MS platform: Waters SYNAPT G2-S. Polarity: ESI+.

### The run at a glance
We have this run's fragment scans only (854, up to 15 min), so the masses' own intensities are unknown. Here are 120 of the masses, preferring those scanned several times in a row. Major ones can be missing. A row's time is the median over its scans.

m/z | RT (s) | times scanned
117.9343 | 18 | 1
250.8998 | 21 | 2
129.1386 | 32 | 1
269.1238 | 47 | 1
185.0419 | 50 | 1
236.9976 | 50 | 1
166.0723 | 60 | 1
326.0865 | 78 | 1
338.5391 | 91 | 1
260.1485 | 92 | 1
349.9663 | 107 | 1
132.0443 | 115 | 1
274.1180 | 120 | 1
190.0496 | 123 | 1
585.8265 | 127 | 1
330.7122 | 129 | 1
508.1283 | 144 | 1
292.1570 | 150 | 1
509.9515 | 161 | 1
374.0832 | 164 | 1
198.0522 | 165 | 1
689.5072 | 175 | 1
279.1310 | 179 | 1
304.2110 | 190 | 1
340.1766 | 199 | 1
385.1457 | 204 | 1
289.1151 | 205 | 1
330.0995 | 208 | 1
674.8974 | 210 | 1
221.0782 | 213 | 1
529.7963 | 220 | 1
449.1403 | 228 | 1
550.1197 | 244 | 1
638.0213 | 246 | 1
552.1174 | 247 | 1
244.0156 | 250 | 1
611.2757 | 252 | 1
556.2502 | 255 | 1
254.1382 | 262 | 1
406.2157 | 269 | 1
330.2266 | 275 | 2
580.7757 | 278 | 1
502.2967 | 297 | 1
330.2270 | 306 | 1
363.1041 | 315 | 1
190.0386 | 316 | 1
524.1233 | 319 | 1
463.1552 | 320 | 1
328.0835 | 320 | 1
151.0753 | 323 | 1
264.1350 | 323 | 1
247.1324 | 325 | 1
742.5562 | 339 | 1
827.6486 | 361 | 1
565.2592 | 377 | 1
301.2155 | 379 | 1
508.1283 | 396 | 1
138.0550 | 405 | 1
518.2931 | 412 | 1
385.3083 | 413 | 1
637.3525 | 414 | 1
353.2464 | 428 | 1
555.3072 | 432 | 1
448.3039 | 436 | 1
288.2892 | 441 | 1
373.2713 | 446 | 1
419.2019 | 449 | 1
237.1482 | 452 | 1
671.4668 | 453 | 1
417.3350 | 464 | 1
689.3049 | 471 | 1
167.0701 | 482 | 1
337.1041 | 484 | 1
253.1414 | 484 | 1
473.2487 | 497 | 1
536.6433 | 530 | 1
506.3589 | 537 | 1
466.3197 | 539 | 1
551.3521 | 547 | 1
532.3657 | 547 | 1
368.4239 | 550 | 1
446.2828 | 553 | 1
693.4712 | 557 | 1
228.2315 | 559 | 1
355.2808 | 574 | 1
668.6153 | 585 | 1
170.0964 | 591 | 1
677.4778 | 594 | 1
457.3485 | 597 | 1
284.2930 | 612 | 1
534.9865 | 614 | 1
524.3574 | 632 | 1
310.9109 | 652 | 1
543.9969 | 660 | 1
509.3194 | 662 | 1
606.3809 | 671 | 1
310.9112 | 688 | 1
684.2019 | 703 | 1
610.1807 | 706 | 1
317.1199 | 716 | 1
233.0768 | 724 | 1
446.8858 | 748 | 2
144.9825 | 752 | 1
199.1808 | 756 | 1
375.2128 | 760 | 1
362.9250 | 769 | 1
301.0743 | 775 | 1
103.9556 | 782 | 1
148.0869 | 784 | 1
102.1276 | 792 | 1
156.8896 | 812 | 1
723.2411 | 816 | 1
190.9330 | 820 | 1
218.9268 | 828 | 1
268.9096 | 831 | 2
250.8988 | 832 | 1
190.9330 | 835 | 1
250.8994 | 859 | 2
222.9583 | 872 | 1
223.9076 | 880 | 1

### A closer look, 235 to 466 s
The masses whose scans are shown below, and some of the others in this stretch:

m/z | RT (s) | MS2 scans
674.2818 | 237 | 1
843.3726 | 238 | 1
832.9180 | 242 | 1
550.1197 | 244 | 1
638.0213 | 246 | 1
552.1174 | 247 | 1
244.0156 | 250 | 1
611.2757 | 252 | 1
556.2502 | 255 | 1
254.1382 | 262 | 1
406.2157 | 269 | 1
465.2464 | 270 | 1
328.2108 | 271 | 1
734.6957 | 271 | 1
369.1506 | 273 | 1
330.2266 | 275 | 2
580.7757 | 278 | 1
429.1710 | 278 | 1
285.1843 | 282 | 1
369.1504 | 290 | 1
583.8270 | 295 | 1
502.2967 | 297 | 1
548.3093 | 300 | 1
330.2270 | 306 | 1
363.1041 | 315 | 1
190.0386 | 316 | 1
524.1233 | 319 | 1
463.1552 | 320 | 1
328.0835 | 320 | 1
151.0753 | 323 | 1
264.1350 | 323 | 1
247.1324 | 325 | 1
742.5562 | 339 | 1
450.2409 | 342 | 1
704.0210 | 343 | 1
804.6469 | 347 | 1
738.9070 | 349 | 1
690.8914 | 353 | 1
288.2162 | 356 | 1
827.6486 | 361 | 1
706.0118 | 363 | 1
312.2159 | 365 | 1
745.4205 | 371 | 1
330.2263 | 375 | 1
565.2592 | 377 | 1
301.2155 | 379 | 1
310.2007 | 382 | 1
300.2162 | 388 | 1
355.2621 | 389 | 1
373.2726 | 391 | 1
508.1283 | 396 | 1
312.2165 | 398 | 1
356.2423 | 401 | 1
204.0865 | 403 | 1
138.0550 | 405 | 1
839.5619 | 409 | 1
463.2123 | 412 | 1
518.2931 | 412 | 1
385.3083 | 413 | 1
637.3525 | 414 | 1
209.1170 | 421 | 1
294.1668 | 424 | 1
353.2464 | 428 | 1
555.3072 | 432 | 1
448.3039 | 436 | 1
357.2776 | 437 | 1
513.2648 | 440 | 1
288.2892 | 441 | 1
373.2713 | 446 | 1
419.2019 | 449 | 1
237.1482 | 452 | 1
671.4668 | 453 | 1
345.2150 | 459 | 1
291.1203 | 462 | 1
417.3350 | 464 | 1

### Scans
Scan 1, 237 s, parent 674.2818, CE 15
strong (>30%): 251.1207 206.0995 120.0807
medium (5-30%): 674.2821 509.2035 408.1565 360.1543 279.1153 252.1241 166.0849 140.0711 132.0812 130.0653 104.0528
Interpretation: Ion C32H44N5O9S+, likely [M+H]+ of C32H43N5O9S; structure open. (p = 0.94). Class: Carboxylic acids and derivatives.
Chance of each structure for C32H43N5O9S [M+H]+:
CSCCC(N)C(=O)NC(Cc1ccccc1)C(=O)NC(CCC(=O)O)C(=O)NC(C(=O)NC(Cc1ccccc1)C(=O)O)C(C)O (in silico) (0.21)
other (0.79)

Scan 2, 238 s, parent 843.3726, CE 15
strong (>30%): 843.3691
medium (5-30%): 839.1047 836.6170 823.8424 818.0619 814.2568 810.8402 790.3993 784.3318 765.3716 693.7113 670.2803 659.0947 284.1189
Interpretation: No annotation. The spectrum may be mixed.

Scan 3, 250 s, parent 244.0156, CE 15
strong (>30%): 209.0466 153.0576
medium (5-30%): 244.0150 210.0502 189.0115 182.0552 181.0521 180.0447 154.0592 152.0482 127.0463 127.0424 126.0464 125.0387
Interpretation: Ion C13H7ClNO2+, likely [M+H]+ of C13H6ClNO2; structure open. (p = 0.89)

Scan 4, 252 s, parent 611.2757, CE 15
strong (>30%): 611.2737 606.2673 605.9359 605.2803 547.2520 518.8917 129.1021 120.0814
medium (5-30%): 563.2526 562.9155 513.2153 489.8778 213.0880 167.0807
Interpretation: Fragments with one fitting formula: 120.0814 C8H10N+. Often a marker: 120.0814 (phenylalanine immonium); isomers are possible. The spectrum may be mixed.

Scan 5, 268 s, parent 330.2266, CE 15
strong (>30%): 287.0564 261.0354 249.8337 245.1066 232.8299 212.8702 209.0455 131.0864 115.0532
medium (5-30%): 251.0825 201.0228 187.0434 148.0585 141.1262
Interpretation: Ion formula C17H32NO5+; adduct and structure open. This scan alone may not settle the call. Some main peaks are unassigned, so the spectrum may be mixed.

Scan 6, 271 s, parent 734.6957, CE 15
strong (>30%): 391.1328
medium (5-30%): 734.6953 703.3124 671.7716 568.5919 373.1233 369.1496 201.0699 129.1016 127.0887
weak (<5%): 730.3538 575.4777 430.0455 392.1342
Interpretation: Reads as multiply charged ion. This ion alone may not settle the call. (p = 0.90) The spectrum may be mixed.

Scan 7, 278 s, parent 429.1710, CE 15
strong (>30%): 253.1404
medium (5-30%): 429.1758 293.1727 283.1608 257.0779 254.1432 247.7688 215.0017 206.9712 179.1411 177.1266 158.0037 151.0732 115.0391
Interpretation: Mass differences fit C6H8O6 to 253.1404. Ion formula C18H30NaO10+; adduct and structure open. This scan alone may not settle the call. (p = 0.96)

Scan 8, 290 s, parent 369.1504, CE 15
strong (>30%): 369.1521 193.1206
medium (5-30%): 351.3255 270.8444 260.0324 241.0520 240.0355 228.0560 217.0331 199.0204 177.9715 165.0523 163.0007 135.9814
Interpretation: Mass differences fit C6H8O6 to 193.1206. Tentative composition C16H26NaO8+. This scan alone may not settle the call. (p = 0.76)

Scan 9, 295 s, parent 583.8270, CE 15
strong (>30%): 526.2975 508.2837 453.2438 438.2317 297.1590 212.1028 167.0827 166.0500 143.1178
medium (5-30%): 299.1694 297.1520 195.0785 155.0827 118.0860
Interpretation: Fragments with one fitting formula: 118.0860 C5H12NO2+.

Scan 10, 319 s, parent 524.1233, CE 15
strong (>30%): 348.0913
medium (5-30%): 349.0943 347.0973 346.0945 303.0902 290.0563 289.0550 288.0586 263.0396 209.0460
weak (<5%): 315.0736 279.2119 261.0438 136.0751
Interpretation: Mass differences fit C6H8O6 to 348.0913. Ranked ion formulas (unconfirmed): C23H28NO9P2+ 0.15.

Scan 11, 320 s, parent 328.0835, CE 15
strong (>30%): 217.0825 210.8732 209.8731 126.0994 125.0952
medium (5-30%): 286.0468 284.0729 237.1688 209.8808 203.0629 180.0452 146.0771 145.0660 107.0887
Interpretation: Tentative composition C17H15ClN3O2+. This ion alone may not settle the call. Some main peaks are unassigned, so the spectrum may be mixed.

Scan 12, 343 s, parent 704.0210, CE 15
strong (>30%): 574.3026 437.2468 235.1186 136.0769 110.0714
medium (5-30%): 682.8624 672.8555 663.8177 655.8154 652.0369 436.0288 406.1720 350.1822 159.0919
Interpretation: Fragments with one fitting formula: 136.0769 C8H10NO+. Often a marker: 136.0769 (tyrosine immonium); isomers are possible. The spectrum may be mixed.

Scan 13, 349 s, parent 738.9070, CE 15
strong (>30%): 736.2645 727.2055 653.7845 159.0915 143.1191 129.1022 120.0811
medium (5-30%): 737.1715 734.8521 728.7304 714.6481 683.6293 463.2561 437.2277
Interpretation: Fragments with one fitting formula: 143.1191 C7H15N2O+, 120.0811 C8H10N+. Often a marker: 120.0811 (phenylalanine immonium); isomers are possible. The spectrum may be mixed.

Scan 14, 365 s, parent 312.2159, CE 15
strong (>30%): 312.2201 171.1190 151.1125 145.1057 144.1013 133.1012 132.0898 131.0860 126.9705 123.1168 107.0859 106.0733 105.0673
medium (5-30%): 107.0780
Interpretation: Tentative composition C17H30NO4+. Some main peaks are unassigned, so the spectrum may be mixed.

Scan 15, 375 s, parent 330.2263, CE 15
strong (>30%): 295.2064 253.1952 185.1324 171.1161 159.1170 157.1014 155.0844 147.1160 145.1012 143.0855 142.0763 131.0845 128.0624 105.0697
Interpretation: Tentative composition C17H32NO5+. This ion alone may not settle the call. (p = 0.79)

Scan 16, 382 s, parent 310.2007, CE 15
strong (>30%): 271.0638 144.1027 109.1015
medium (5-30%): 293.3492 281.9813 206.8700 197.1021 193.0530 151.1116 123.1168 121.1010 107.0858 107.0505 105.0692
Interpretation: Tentative composition C17H28NO4+. (p = 0.83)

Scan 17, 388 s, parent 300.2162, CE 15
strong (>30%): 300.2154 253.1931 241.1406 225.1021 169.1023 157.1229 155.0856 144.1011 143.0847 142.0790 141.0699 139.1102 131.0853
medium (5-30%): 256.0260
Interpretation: Tentative composition C16H30NO4+. This scan alone may not settle the call. (p = 0.80)

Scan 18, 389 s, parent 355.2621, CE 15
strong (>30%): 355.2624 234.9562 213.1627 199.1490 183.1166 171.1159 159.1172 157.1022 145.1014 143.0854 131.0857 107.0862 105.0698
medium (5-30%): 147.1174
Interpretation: Tentative composition C24H35O2+. (p = 0.83)

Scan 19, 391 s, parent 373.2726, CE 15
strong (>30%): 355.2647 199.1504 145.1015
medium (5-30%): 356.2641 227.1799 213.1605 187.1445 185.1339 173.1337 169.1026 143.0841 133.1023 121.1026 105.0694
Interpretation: Ion formula C24H37O3+; adduct and structure open. (p = 0.98) Class: Steroids and steroid derivatives.

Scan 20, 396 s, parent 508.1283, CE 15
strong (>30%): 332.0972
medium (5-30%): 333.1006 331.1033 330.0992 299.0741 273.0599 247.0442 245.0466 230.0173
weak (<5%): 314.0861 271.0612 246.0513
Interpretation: Mass differences fit C6H8O6 to 332.0972. Ranked ion formulas (unconfirmed): C23H26NO10S+ 0.22.

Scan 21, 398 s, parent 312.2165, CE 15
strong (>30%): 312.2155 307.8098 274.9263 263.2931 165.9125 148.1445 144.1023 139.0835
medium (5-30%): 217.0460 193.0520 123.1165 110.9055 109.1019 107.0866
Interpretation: Tentative composition C17H30NO4+. This scan alone may not settle the call. Some main peaks are unassigned, so the spectrum may be mixed.

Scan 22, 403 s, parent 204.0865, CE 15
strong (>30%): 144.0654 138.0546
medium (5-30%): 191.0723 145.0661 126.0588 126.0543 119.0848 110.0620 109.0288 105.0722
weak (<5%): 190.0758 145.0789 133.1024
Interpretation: Ion formula C8H14NO5+; adduct and structure open. (p = 1.00). Class: Organooxygen compounds.
Chance of each structure for C8H15NO6 [M+H-H2O]+:
N-acetylglucosamine, CC(=O)NC1C(O)OC(CO)C(O)C1O (0.08)
N-Acetyl-D-Mannosamine, CC(=O)NC(C=O)C(O)C(O)C(O)CO (0.07)
other (0.85)

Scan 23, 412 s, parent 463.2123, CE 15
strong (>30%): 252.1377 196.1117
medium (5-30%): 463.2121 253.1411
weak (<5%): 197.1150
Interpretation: Best structure, with high confidence: desmethyl loperamide, CNC(=O)C(CCN1CCC(O)(c2ccc(Cl)cc2)CC1)(c1ccccc1)c1ccccc1 (C28H31ClN2O2, [M+H]+). (p = 0.99). Class: Benzene and substituted derivatives.
Chance of each structure for C28H31ClN2O2 [M+H]+:
desmethyl loperamide, CNC(=O)C(CCN1CCC(O)(c2ccc(Cl)cc2)CC1)(c1ccccc1)c1ccccc1 (0.99)
other (0.01)

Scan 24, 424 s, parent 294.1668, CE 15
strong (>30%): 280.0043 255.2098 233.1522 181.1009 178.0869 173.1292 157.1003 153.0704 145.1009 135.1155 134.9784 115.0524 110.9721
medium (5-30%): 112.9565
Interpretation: Unknown.

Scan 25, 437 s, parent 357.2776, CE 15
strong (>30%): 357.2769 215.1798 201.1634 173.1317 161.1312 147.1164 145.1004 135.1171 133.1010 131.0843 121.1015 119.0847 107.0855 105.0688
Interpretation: Tentative composition C24H37O2+. (p = 0.87)

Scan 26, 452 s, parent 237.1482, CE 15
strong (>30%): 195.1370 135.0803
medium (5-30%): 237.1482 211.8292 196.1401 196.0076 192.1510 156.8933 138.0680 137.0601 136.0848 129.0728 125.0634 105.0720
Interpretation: Ion formula C14H21O3+; adduct and structure open. (p = 1.00)

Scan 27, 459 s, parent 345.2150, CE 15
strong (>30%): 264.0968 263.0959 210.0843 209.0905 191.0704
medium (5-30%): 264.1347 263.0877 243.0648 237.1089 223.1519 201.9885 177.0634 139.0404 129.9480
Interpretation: Unassigned.

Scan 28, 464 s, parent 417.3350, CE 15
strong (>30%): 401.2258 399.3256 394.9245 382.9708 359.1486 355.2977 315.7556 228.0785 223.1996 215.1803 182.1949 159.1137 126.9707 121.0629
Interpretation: Mass differences fit H2O to 399.3256. Tentative composition C27H45O3+. Some main peaks are unassigned, so the spectrum may be mixed.

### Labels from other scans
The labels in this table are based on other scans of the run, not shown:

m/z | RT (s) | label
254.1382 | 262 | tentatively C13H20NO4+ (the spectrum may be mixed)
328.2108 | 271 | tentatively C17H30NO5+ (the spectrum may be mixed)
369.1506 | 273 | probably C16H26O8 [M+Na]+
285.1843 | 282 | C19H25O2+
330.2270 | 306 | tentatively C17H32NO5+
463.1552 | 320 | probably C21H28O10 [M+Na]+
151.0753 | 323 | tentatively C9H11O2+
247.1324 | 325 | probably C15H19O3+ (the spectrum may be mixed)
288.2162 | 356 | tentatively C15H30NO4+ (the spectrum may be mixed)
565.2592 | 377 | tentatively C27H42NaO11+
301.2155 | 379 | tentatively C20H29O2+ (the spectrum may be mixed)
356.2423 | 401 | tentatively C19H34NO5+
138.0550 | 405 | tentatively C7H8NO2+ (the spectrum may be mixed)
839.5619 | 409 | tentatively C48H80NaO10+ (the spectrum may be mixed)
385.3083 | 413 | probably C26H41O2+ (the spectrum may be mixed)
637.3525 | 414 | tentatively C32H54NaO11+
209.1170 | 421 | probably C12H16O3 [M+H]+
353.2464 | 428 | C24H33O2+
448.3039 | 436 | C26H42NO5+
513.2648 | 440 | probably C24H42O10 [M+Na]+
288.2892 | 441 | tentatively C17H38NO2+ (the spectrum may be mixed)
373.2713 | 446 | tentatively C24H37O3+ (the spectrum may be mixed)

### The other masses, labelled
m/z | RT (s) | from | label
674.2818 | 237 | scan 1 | probably C32H43N5O9S [M+H]+
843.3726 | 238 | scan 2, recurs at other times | no label (perhaps background, or a peak's tail)
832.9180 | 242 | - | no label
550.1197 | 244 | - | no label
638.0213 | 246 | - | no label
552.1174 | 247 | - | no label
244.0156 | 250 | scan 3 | probably C13H6ClNO2 [M+H]+
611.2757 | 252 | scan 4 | no label
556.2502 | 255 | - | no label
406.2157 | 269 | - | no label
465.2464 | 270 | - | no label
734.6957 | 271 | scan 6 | probably a multiply charged ion
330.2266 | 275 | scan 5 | probably C17H32NO5+ (the spectrum may be mixed)
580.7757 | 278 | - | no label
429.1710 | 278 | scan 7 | probably C18H30NaO10+
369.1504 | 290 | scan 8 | tentatively C16H26NaO8+
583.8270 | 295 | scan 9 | no label
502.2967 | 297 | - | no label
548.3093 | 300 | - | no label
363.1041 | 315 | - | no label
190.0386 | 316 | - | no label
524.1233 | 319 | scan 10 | no label
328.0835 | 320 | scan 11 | tentatively C17H15ClN3O2+ (the spectrum may be mixed)
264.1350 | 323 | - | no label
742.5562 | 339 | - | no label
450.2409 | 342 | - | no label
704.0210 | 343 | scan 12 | no label
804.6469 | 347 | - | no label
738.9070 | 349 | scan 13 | no label
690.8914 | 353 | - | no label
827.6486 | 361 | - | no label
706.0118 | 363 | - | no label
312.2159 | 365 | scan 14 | tentatively C17H30NO4+ (the spectrum may be mixed)
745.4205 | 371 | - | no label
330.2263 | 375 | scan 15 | tentatively C17H32NO5+
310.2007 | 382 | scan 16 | tentatively C17H28NO4+
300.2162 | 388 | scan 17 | tentatively C16H30NO4+
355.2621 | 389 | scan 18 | tentatively C24H35O2+
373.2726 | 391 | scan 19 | C24H37O3+
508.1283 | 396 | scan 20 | no label
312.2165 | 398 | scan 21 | tentatively C17H30NO4+ (the spectrum may be mixed)
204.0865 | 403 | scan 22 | C8H14NO5+
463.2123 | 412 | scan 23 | desmethyl loperamide, C28H31ClN2O2 [M+H]+
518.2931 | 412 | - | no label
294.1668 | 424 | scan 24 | no label
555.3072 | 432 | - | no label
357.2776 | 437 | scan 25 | tentatively C24H37O2+
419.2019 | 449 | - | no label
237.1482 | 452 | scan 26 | C14H21O3+
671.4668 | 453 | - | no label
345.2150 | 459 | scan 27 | no label
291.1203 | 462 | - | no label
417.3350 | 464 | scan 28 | tentatively C27H45O3+ (the spectrum may be mixed)